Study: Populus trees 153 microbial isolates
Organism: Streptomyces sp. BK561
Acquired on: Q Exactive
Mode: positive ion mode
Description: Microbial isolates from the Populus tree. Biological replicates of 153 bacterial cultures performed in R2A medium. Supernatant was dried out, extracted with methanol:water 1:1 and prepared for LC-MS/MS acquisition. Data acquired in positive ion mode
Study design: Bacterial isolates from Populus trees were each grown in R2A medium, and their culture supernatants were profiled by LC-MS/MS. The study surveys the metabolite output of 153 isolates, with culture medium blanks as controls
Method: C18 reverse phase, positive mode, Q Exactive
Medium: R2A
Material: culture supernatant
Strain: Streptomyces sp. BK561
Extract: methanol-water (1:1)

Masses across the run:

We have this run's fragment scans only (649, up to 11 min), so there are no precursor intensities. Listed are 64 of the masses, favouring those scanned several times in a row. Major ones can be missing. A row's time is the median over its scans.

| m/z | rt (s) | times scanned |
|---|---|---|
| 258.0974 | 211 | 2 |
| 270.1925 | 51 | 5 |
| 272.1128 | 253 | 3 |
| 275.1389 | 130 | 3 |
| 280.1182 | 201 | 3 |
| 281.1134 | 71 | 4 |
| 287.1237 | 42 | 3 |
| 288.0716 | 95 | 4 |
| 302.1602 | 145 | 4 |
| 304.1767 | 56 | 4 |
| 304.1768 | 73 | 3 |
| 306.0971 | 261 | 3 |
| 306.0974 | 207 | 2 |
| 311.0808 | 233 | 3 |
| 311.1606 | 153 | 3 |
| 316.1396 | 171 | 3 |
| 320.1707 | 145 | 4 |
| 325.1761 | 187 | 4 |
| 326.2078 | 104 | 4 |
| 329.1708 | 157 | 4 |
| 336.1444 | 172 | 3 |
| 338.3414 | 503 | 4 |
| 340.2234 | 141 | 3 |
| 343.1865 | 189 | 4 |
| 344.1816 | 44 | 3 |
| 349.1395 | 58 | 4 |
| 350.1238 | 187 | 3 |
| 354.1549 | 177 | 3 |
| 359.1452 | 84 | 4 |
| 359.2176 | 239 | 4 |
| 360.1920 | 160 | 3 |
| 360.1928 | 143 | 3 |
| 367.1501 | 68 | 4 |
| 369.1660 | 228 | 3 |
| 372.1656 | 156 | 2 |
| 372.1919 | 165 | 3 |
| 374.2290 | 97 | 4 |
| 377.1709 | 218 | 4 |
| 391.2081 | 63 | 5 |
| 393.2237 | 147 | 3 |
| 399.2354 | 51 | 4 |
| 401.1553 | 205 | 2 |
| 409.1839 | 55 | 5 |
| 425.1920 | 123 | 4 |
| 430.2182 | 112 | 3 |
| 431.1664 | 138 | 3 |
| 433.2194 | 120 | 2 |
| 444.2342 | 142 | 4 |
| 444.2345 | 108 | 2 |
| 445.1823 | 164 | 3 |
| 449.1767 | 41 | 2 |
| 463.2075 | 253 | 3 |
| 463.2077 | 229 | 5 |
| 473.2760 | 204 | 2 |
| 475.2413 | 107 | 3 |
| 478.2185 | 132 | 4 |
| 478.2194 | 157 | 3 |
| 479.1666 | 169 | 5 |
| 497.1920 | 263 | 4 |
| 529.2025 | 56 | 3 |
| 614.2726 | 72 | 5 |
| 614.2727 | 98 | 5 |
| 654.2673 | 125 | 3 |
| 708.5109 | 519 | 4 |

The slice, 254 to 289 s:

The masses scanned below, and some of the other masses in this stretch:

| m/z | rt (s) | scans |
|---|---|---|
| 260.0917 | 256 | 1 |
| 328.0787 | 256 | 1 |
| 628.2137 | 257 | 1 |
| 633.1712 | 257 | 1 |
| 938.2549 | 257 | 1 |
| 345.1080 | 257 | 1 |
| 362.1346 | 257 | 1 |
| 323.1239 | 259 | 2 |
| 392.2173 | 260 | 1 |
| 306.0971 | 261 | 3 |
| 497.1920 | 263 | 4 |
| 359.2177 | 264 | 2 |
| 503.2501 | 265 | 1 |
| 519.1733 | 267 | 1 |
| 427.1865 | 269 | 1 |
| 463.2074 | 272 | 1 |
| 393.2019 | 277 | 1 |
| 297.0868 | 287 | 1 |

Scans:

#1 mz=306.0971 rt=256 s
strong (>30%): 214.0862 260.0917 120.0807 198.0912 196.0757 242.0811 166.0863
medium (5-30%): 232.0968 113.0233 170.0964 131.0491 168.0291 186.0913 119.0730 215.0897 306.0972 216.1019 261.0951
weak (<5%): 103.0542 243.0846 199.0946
Ion formula C15H16NO6+; adduct and structure open. Confidence 1.00.
Peak formulas, by exact mass:
103.0542 C8H7+
113.0233 C5H5O3+
131.0491 C9H7O+
166.0863 C9H12NO2+
168.0291 C7H6NO4+
170.0964 C12H12N+
186.0913 C12H12NO+
196.0757 C13H10NO+
198.0912 C13H12NO+
214.0862 C13H12NO2+
216.1019 C13H14NO2+
232.0968 C13H14NO3+
242.0811 C14H12NO3+
260.0917 C14H14NO4+
306.0972 C15H16NO6+ precursor

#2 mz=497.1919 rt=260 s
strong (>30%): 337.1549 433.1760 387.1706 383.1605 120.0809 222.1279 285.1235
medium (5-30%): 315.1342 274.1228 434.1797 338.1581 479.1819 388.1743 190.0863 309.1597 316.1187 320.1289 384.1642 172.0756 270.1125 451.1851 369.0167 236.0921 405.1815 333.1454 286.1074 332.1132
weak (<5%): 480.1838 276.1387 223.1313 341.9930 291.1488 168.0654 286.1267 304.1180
Ion formula C26H29N2O8+; adduct and structure open. Confidence 0.97. Likely class: Carboxylic acids and derivatives.
Peak formulas, by exact mass:
172.0756 C11H10NO+
190.0863 C11H12NO2+
222.1279 C16H16N+
236.0921 C12H14NO4+
270.1125 C16H16NO3+
274.1228 C19H16NO+
276.1387 C19H18NO+
285.1235 C16H17N2O3+
286.1074 C16H16NO4+
309.1597 C19H21N2O2+
315.1342 C17H19N2O4+
316.1187 C17H18NO5+
320.1289 C20H18NO3+
332.1132 C17H18NO6+
333.1454 C17H21N2O5+
337.1549 C20H21N2O3+
383.1605 C21H23N2O5+
387.1706 C24H23N2O3+
405.1815 C24H25N2O4+
433.1760 C25H25N2O5+
451.1851 C25H27N2O6+
479.1819 C26H27N2O7+

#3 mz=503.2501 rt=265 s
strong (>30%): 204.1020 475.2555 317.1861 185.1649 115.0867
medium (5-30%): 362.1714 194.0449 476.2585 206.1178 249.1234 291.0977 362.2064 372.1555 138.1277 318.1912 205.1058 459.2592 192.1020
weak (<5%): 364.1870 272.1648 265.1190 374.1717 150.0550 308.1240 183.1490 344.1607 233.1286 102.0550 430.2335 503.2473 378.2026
Likely formula C25H34N4O7 ([M+H]+, ion C25H35N4O7+). Confidence 0.99.
Peak formulas, by exact mass:
115.0867 C5H11N2O+
138.1277 C9H16N+
150.0550 C8H8NO2+
185.1649 C10H21N2O+
192.1020 C11H14NO2+
194.0449 C9H8NO4+
204.1020 C12H14NO2+
206.1178 C12H16NO2+
249.1234 C13H17N2O3+
265.1190 C13H17N2O4+
272.1648 C17H22NO2+
291.0977 C14H15N2O5+
308.1240 C14H18N3O5+
317.1861 C18H25N2O3+
362.1714 C18H24N3O5+
362.2064 C19H28N3O4+
364.1870 C18H26N3O5+
372.1555 C19H22N3O5+
374.1717 C19H24N3O5+
459.2592 C24H35N4O5+
475.2555 C24H35N4O6+
503.2473 C25H35N4O7+ precursor

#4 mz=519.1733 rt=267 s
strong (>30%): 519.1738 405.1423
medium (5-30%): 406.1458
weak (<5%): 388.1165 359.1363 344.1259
Likely formula C26H28N2O8 ([M+Na]+, ion C26H28N2NaO8+). Confidence 0.97.
Peak formulas, by exact mass:
388.1165 C21H19NNaO5+
405.1423 C21H22N2NaO5+
519.1738 C26H28N2NaO8+ precursor

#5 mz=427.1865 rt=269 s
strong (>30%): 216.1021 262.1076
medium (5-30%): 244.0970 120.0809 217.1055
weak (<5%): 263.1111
Likely formula C23H26N2O6 ([M+H]+, ion C23H27N2O6+). Confidence 0.99. Likely class: Carboxylic acids and derivatives.
Peak formulas, by exact mass:
216.1021 C13H14NO2+
244.0970 C14H14NO3+
262.1076 C14H16NO4+
Possible structures for C23H26N2O6 [M+H]+ (probability):
O=C(CCCC(=O)NC(Cc1ccccc1)C(=O)O)NC(Cc1ccccc1)C(=O)O (in silico): 0.12
none of these: 0.88

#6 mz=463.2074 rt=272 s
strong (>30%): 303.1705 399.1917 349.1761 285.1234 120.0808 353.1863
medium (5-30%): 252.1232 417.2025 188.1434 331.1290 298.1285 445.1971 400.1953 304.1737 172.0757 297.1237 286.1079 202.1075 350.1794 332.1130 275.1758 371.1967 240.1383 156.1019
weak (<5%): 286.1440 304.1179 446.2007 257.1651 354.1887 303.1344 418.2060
Likely formula C23H30N2O8 ([M+H]+, ion C23H31N2O8+). Confidence 0.95. Likely class: Carboxylic acids and derivatives.
Peak formulas, by exact mass:
156.1019 C8H14NO2+
172.0757 C11H10NO+
188.1434 C13H18N+
202.1075 C9H16NO4+
240.1383 C16H18NO+
252.1232 C13H18NO4+
275.1758 C16H23N2O2+
285.1234 C16H17N2O3+
286.1079 C16H16NO4+
286.1440 C17H20NO3+
297.1237 C17H17N2O3+
298.1285 C14H20NO6+
303.1705 C17H23N2O3+
304.1179 C16H18NO5+
331.1290 C17H19N2O5+
332.1130 C17H18NO6+
349.1761 C18H25N2O5+
353.1863 C21H25N2O3+
371.1967 C21H27N2O4+
399.1917 C22H27N2O5+
417.2025 C22H29N2O6+
445.1971 C23H29N2O7+

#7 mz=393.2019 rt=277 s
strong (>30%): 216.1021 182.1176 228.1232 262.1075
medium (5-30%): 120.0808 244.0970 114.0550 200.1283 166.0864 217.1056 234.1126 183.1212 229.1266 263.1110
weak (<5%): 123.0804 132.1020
Likely formula C20H28N2O6 ([M+H]+, ion C20H29N2O6+). Confidence 0.99. Likely class: Carboxylic acids and derivatives.
Peak formulas, by exact mass:
114.0550 C5H8NO2+
123.0804 C8H11O+
166.0864 C9H12NO2+
182.1176 C10H16NO2+
200.1283 C10H18NO3+
216.1021 C13H14NO2+
228.1232 C11H18NO4+
234.1126 C13H16NO3+
244.0970 C14H14NO3+
262.1075 C14H16NO4+

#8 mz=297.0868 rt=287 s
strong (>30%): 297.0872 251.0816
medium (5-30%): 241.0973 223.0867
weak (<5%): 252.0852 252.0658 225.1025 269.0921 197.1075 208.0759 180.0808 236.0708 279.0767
Likely formula C16H12N2O4 ([M+H]+, ion C16H13N2O4+). Confidence 0.89.
Peak formulas, by exact mass:
180.0808 C13H10N+
197.1075 C13H13N2+
208.0759 C14H10NO+
223.0867 C14H11N2O+
225.1025 C14H13N2O+
236.0708 C15H10NO2+
241.0973 C14H13N2O2+
251.0816 C15H11N2O2+
252.0658 C15H10NO3+
269.0921 C15H13N2O3+
279.0767 C16H11N2O3+
297.0872 C16H13N2O4+ precursor

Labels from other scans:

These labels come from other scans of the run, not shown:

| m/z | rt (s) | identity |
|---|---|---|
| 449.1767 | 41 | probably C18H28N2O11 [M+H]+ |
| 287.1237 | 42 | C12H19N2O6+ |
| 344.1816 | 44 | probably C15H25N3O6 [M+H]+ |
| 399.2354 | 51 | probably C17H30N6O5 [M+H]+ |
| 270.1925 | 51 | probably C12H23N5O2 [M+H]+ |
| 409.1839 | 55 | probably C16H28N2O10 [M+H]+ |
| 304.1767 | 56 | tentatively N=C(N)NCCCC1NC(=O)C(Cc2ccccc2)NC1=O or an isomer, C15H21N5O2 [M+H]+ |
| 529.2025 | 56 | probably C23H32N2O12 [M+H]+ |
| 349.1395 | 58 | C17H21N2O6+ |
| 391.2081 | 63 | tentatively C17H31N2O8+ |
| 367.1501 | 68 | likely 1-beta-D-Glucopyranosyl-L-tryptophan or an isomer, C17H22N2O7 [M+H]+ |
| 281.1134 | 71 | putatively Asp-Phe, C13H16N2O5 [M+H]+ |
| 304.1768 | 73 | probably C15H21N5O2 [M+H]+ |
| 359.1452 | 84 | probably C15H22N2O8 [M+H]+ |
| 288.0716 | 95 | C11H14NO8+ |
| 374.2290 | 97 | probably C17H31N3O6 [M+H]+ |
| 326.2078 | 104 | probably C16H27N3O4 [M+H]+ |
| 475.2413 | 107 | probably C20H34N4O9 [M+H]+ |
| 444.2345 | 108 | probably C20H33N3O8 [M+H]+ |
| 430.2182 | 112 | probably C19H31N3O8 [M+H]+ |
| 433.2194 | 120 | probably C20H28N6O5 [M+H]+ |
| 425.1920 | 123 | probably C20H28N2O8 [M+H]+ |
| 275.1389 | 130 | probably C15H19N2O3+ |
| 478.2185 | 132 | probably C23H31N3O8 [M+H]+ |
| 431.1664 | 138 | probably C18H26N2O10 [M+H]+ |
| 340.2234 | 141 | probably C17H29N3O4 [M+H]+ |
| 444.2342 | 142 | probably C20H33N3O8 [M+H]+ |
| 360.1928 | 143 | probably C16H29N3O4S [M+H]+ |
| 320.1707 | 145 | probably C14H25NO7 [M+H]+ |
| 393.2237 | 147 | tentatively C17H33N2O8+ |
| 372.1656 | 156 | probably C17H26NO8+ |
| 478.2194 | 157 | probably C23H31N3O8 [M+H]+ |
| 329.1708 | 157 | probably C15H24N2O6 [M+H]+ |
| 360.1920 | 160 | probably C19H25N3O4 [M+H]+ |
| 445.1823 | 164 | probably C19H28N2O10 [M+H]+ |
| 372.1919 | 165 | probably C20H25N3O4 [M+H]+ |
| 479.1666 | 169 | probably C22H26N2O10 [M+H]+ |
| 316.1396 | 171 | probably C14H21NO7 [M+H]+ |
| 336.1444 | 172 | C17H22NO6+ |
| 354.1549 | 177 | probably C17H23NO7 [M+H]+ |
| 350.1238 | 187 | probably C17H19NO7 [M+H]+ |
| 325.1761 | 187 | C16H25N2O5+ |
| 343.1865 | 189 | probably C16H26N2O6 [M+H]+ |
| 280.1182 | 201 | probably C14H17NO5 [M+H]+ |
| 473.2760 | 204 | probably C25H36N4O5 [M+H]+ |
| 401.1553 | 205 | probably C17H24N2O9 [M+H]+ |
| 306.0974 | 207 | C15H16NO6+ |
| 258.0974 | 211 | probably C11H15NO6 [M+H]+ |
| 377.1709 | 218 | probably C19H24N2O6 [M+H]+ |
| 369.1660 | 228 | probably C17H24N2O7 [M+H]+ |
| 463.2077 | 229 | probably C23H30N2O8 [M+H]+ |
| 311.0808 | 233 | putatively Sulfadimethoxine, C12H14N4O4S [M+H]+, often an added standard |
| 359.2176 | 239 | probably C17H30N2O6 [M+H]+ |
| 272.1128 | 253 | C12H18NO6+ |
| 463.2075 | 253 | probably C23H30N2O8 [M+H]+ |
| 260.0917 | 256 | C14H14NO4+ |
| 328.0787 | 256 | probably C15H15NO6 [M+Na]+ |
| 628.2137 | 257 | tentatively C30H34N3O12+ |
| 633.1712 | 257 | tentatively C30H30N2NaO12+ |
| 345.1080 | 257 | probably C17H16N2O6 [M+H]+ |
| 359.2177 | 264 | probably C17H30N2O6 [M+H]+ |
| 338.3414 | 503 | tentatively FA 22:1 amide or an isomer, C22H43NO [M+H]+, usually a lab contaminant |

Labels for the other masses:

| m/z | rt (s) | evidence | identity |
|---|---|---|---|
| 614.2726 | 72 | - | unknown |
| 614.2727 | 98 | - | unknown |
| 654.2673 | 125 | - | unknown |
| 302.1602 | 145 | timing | probably [M+H-H2O]+ of the molecule that gives 320.1707 (C14H25NO7) |
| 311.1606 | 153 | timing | probably [M+H-H2O]+ of the molecule that gives 329.1708 (C15H24N2O6) |
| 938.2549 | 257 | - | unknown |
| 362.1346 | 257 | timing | probably [M+NH4]+ of the molecule that gives 345.1080 (C17H16N2O6) |
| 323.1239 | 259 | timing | probably [M+NH4]+ of the molecule that gives 328.0787 (C15H15NO6) |
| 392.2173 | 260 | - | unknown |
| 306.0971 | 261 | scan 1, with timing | probably [M+H]+ of the molecule that gives 328.0787 (C15H15NO6) |
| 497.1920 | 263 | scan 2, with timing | probably [M+H]+ of the molecule that gives 519.1733 (C26H28N2O8) |
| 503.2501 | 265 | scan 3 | probably C25H34N4O7 [M+H]+ |
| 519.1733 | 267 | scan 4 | probably C26H28N2O8 [M+Na]+ |
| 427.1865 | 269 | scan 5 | probably C23H26N2O6 [M+H]+ |
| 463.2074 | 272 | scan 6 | probably C23H30N2O8 [M+H]+ |
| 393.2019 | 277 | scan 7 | probably C20H28N2O6 [M+H]+ |
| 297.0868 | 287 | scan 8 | probably C16H12N2O4 [M+H]+ |
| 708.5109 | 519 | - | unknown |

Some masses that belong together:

- At 145 s, 2 masses probably come from one molecule, C14H25NO7: 320.1707 [M+H]+ and 302.1602 [M+H-H2O]+.
- At 157 s, 2 masses probably come from one molecule, C15H24N2O6: 329.1708 [M+H]+ and 311.1606 [M+H-H2O]+.
- At 256 s, 3 masses probably come from one molecule, C15H15NO6: 328.0787 [M+Na]+, 306.0971 [M+H]+ and 323.1239 [M+NH4]+.
- At 257 s, 2 masses probably come from one molecule, C17H16N2O6: 345.1080 [M+H]+ and 362.1346 [M+NH4]+.
- At 267 s, 2 masses probably come from one molecule, C26H28N2O8: 519.1733 [M+Na]+ and 497.1920 [M+H]+.